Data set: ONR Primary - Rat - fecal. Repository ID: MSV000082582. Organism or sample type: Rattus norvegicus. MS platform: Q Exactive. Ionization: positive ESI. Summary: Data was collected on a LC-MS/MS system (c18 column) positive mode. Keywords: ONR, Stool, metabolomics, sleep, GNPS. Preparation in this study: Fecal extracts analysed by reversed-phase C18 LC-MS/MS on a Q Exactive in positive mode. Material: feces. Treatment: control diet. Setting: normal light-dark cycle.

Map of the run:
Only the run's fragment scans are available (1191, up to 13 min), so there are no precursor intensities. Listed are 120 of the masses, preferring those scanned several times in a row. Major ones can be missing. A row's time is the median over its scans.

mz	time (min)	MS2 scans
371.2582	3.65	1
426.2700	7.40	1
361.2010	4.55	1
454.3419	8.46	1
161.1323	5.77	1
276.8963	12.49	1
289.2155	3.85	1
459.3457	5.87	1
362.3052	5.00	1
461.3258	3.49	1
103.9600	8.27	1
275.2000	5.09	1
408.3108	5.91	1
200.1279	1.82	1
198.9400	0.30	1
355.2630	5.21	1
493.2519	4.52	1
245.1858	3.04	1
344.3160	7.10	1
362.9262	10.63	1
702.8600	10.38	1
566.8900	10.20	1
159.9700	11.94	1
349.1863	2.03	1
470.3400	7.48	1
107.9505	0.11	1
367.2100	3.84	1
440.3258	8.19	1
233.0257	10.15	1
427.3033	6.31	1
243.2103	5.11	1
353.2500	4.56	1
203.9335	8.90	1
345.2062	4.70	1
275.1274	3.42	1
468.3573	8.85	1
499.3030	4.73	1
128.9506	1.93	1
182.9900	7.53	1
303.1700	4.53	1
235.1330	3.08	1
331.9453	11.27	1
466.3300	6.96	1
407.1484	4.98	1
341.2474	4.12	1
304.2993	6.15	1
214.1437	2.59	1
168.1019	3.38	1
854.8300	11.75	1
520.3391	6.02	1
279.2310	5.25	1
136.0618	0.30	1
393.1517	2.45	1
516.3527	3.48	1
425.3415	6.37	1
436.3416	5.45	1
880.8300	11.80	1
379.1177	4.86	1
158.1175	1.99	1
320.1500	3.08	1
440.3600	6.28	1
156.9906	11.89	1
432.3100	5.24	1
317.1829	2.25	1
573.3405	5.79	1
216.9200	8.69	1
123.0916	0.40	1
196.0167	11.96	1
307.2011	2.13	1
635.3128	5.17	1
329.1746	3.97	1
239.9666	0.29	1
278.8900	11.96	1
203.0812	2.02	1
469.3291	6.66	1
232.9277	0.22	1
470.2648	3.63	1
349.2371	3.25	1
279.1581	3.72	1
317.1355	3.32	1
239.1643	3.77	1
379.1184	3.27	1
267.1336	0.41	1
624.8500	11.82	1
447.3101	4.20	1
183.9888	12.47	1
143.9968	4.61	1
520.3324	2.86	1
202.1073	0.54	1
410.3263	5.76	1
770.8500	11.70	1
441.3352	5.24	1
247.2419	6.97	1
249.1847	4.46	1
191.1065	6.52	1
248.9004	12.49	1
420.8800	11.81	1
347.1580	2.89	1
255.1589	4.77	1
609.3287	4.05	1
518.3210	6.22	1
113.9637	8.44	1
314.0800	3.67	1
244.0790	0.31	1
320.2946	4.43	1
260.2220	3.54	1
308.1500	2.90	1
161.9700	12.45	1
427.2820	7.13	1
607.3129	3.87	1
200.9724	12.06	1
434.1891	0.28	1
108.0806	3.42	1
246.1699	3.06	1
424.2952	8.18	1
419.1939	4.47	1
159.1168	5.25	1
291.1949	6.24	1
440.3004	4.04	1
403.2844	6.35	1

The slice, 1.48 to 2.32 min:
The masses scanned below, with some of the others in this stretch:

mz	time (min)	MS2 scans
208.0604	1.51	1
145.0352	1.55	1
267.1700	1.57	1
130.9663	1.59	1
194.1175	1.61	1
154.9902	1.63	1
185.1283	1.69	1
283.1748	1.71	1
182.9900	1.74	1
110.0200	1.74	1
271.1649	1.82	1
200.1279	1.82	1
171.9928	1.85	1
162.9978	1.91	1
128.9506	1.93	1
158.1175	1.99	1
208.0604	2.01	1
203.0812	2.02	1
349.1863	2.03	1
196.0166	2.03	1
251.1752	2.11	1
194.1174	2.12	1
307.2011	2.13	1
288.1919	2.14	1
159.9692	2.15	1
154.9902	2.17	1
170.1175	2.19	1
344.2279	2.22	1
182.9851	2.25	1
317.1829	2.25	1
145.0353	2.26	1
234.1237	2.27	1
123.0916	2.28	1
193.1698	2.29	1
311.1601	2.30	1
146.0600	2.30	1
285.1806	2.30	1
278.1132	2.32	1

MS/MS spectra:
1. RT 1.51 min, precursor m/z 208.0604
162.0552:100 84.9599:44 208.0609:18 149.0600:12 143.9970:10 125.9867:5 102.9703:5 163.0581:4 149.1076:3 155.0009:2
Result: Ion C10H10NO4+, likely [M+H]+ of C10H9NO4; structure open. (p = 0.90).
Peak assignments: m/z 149.0600 C9H9O2+ (loss of CHNO2) | m/z 162.0552 C9H8NO2+ (loss of CH2O2) | m/z 208.0609 precursor

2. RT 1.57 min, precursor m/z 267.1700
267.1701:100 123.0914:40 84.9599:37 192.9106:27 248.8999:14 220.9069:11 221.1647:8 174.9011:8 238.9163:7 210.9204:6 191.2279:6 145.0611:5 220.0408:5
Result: The ion is C14H23N2O3+. A better scan would help confirm this.

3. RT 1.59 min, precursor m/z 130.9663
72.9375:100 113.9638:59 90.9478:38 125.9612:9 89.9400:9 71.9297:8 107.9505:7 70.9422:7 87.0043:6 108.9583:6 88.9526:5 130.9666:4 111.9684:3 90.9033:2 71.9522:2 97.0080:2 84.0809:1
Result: Reads as inorganic or metal-containing ion. (p = 0.80)

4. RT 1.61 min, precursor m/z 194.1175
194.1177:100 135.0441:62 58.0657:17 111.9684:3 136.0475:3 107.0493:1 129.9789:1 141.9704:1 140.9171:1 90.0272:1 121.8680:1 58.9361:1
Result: [M]+ of C11H16NO2; a weak lead is (4-carboxyphenyl)methyl-trimethylazanium, C[N+](C)(C)Cc1ccc(C(=O)O)cc1 or something close to it. (p = 0.52).
Peak assignments: m/z 58.0657 C3H8N+ | m/z 135.0441 C8H7O2+ (loss of C3H9N) | m/z 194.1177 precursor
Ranked candidates for C11H16NO2 [M]+: (4-carboxyphenyl)methyl-trimethylazanium, C[N+](C)(C)Cc1ccc(C(=O)O)cc1, p=0.48 | (3-carboxyphenyl)methyl-trimethylazanium, C[N+](C)(C)Cc1cccc(C(=O)O)c1, p=0.06 | none of these, p=0.46

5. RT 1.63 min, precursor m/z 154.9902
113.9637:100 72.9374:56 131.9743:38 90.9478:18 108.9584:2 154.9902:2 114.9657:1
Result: Reads as inorganic or metal-containing ion. (p = 0.80)

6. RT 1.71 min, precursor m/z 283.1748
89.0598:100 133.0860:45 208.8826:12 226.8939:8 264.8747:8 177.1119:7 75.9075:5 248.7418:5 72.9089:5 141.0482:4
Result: [M+H]+ of C12H26O7, probably Hexaethylene glycol, OCCOCCOCCOCCOCCOCCO. (p = 0.80).
Peak assignments: m/z 89.0598 C4H9O2+ (piece *CCOCCO) | m/z 133.0860 C6H13O3+ (piece *CCOCCOCCO) | m/z 177.1119 C8H17O4+ (piece *CCOCCOCCOCCO)
Ranked candidates for C12H26O7 [M+H]+: Hexaethylene glycol, OCCOCCOCCOCCOCCOCCO, p=0.80 | none of these, p=0.20

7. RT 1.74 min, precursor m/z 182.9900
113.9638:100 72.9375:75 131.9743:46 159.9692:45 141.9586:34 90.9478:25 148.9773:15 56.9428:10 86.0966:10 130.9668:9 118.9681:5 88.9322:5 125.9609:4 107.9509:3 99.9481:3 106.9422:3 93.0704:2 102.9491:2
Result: Reads as inorganic or metal-containing ion. (p = 0.80)

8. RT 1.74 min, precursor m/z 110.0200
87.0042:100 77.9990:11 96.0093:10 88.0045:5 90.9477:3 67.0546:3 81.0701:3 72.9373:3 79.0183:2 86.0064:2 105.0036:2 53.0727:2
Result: Reads as inorganic or metal-containing ion. A better scan would help confirm this. (p = 0.90)

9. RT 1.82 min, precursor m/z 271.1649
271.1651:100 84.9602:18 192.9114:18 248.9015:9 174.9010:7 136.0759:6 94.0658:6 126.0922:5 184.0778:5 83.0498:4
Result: Reads as inorganic or metal-containing ion. (p = 0.80)

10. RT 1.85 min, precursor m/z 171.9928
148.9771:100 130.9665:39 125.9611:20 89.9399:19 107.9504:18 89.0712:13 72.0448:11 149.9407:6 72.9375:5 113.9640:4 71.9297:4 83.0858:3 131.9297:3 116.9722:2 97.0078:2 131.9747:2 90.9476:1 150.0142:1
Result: Reads as inorganic or metal-containing ion. (p = 0.80)

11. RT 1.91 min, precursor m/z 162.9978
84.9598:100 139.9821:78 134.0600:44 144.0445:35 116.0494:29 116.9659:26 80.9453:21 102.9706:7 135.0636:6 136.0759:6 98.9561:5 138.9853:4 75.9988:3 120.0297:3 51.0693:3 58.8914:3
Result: Reads as inorganic or metal-containing ion. (p = 0.80)

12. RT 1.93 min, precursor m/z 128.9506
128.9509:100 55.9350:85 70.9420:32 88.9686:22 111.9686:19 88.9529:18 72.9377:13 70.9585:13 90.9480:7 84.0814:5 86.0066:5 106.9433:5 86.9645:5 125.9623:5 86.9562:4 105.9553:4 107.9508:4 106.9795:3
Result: Reads as inorganic or metal-containing ion. (p = 0.80)

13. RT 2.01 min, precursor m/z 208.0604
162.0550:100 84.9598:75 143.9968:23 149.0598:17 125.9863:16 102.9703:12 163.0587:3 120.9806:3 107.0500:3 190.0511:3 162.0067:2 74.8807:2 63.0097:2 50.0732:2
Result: The ion is C10H10NO4+. A better scan would help confirm this.

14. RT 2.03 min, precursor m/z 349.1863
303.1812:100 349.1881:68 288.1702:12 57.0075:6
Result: Tentative composition C17H25N4O4+. A better scan would help confirm this. (p = 0.69).
Peak assignments: m/z 288.1702 C16H22N3O2+ (loss of CH3NO2) | m/z 303.1812 C16H23N4O2+ (loss of CH2O2) | m/z 349.1881 precursor

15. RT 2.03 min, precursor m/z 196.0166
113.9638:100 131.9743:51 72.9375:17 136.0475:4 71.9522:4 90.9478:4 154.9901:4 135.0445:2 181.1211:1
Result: Reads as inorganic or metal-containing ion. (p = 0.80)

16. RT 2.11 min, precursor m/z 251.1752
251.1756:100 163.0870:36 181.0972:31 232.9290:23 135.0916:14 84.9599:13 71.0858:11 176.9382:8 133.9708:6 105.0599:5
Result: Ion C14H23N2O2+, likely [M+H]+ of C14H22N2O2; structure open. (p = 0.89). Class: Benzene and substituted derivatives.
Peak assignments: m/z 71.0858 C5H11+ | m/z 135.0916 C8H11N2+ | m/z 163.0870 C9H11N2O+ (loss of C5H12O) | m/z 181.0972 C9H13N2O2+ (loss of C5H10) | m/z 251.1756 precursor

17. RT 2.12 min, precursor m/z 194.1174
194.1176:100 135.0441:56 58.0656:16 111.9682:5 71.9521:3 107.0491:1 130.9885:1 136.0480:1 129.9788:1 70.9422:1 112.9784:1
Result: [M]+ of C11H16NO2; a weak lead is (4-carboxyphenyl)methyl-trimethylazanium, C[N+](C)(C)Cc1ccc(C(=O)O)cc1 or something close to it. (p = 0.52).
Peak assignments: m/z 58.0656 C3H8N+ | m/z 135.0441 C8H7O2+ (loss of C3H9N) | m/z 194.1176 precursor
Ranked candidates for C11H16NO2 [M]+: (4-carboxyphenyl)methyl-trimethylazanium, C[N+](C)(C)Cc1ccc(C(=O)O)cc1, p=0.48 | (3-carboxyphenyl)methyl-trimethylazanium, C[N+](C)(C)Cc1cccc(C(=O)O)c1, p=0.06 | none of these, p=0.46

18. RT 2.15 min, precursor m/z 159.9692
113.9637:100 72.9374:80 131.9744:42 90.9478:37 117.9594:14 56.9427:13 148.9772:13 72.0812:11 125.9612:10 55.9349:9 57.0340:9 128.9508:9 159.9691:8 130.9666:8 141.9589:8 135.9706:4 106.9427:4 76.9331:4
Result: Reads as inorganic or metal-containing ion. (p = 0.80)

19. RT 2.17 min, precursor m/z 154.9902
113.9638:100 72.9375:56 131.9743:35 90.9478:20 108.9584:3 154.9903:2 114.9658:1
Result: Reads as inorganic or metal-containing ion. (p = 0.80)

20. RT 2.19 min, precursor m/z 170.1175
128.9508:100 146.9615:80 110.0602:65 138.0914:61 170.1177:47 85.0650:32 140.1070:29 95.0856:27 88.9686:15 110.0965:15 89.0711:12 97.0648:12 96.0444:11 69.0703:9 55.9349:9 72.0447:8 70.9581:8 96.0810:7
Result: Ion C9H16NO2+, likely [M+H]+ of C9H15NO2; structure open. (p = 0.75).
Peak assignments: m/z 69.0703 C5H9+ | m/z 72.0447 C3H6NO+ (loss of C6H10O) | m/z 85.0650 C5H9O+ (loss of C4H7NO) | m/z 95.0856 C7H11+ (loss of C2H5NO2) | m/z 96.0444 C5H6NO+ (loss of C4H10O) | m/z 96.0810 C6H10N+ (loss of C3H6O2) | m/z 97.0648 C6H9O+ (loss of C3H7NO) | m/z 110.0602 C6H8NO+ (loss of C3H8O) | m/z 110.0965 C7H12N+ (loss of C2H4O2) | m/z 138.0914 C8H12NO+ (loss of CH4O) | m/z 140.1070 C8H14NO+ (loss of CH2O) | m/z 170.1177 precursor

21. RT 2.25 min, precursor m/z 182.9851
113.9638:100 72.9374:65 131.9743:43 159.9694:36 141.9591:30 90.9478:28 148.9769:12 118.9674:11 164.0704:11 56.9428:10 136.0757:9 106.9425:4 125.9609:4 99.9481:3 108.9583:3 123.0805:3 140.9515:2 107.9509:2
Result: Reads as inorganic or metal-containing ion. (p = 0.80)

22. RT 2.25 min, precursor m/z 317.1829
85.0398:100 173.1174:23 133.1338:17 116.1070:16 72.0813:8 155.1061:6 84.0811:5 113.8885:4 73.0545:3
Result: Fragments with one fitting formula: 133.1338 C6H17N2O+, 85.0398 C3H5N2O+, 84.0811 C5H10N+, 72.0813 C4H10N+. No confident formula. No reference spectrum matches.

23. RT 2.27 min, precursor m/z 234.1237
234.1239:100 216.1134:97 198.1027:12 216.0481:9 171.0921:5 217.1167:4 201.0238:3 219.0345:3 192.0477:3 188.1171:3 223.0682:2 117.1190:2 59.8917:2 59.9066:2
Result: Tentative composition C12H16N3O2+. (p = 0.62).
Peak assignments: m/z 171.0921 C11H11N2+ (loss of CH5NO2) | m/z 198.1027 C12H12N3+ (loss of 2 H2O) | m/z 216.1134 C12H14N3O+ (loss of H2O) | m/z 234.1239 precursor

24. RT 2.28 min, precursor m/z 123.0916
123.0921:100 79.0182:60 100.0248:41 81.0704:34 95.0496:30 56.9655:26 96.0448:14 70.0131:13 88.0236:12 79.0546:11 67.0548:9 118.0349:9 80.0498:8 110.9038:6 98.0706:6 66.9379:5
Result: Tentative composition C7H11N2+. A better scan would help confirm this.

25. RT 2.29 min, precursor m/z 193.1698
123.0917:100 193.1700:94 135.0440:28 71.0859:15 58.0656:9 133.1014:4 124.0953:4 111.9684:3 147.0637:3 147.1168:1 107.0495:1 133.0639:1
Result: Tentative composition C12H21N2+. (p = 0.88).
Peak assignments: m/z 58.0656 C3H8N+ | m/z 71.0859 C5H11+ | m/z 123.0917 C7H11N2+ (loss of C5H10) | m/z 193.1700 precursor

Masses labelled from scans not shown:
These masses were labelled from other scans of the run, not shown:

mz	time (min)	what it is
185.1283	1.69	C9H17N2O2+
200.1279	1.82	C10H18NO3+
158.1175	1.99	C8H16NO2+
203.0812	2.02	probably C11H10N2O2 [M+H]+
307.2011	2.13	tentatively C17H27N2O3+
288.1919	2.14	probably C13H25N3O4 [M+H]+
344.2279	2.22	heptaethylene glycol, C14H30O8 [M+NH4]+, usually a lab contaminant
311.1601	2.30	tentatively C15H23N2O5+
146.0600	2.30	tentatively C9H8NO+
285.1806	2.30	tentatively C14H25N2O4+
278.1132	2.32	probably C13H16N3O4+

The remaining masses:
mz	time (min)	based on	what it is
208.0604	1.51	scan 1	probably C10H9NO4 [M+H]+
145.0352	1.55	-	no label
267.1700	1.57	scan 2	probably C14H23N2O3+
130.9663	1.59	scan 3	probably an inorganic or metal-containing ion
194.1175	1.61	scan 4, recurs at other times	tentatively (4-carboxyphenyl)methyl-trimethylazanium or an isomer, C11H16NO2 [M]+, usually a lab contaminant (perhaps background, or a peak's tail)
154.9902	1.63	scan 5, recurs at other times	probably an inorganic or metal-containing ion (perhaps background, or a peak's tail)
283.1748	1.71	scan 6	likely Hexaethylene glycol, C12H26O7 [M+H]+, usually a lab contaminant
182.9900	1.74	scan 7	probably an inorganic or metal-containing ion
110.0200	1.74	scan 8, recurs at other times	probably an inorganic or metal-containing ion (perhaps background, or a peak's tail)
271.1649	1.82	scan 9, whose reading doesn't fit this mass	no label
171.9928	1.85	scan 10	probably an inorganic or metal-containing ion
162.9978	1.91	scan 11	probably an inorganic or metal-containing ion
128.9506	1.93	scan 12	probably an inorganic or metal-containing ion
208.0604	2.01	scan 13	probably C10H10NO4+
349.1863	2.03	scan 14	tentatively C17H25N4O4+
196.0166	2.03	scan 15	probably an inorganic or metal-containing ion
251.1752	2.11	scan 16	probably C14H22N2O2 [M+H]+
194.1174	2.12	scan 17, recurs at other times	tentatively (4-carboxyphenyl)methyl-trimethylazanium or an isomer, C11H16NO2 [M]+, usually a lab contaminant (perhaps background, or a peak's tail)
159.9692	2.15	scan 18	probably an inorganic or metal-containing ion
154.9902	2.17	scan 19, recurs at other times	probably an inorganic or metal-containing ion (perhaps background, or a peak's tail)
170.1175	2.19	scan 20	probably C9H15NO2 [M+H]+
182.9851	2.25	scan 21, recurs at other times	probably an inorganic or metal-containing ion (perhaps background, or a peak's tail)
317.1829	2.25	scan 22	no label
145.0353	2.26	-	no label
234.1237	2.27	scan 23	tentatively C12H16N3O2+
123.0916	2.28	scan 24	tentatively C7H11N2+
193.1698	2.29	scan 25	tentatively C12H21N2+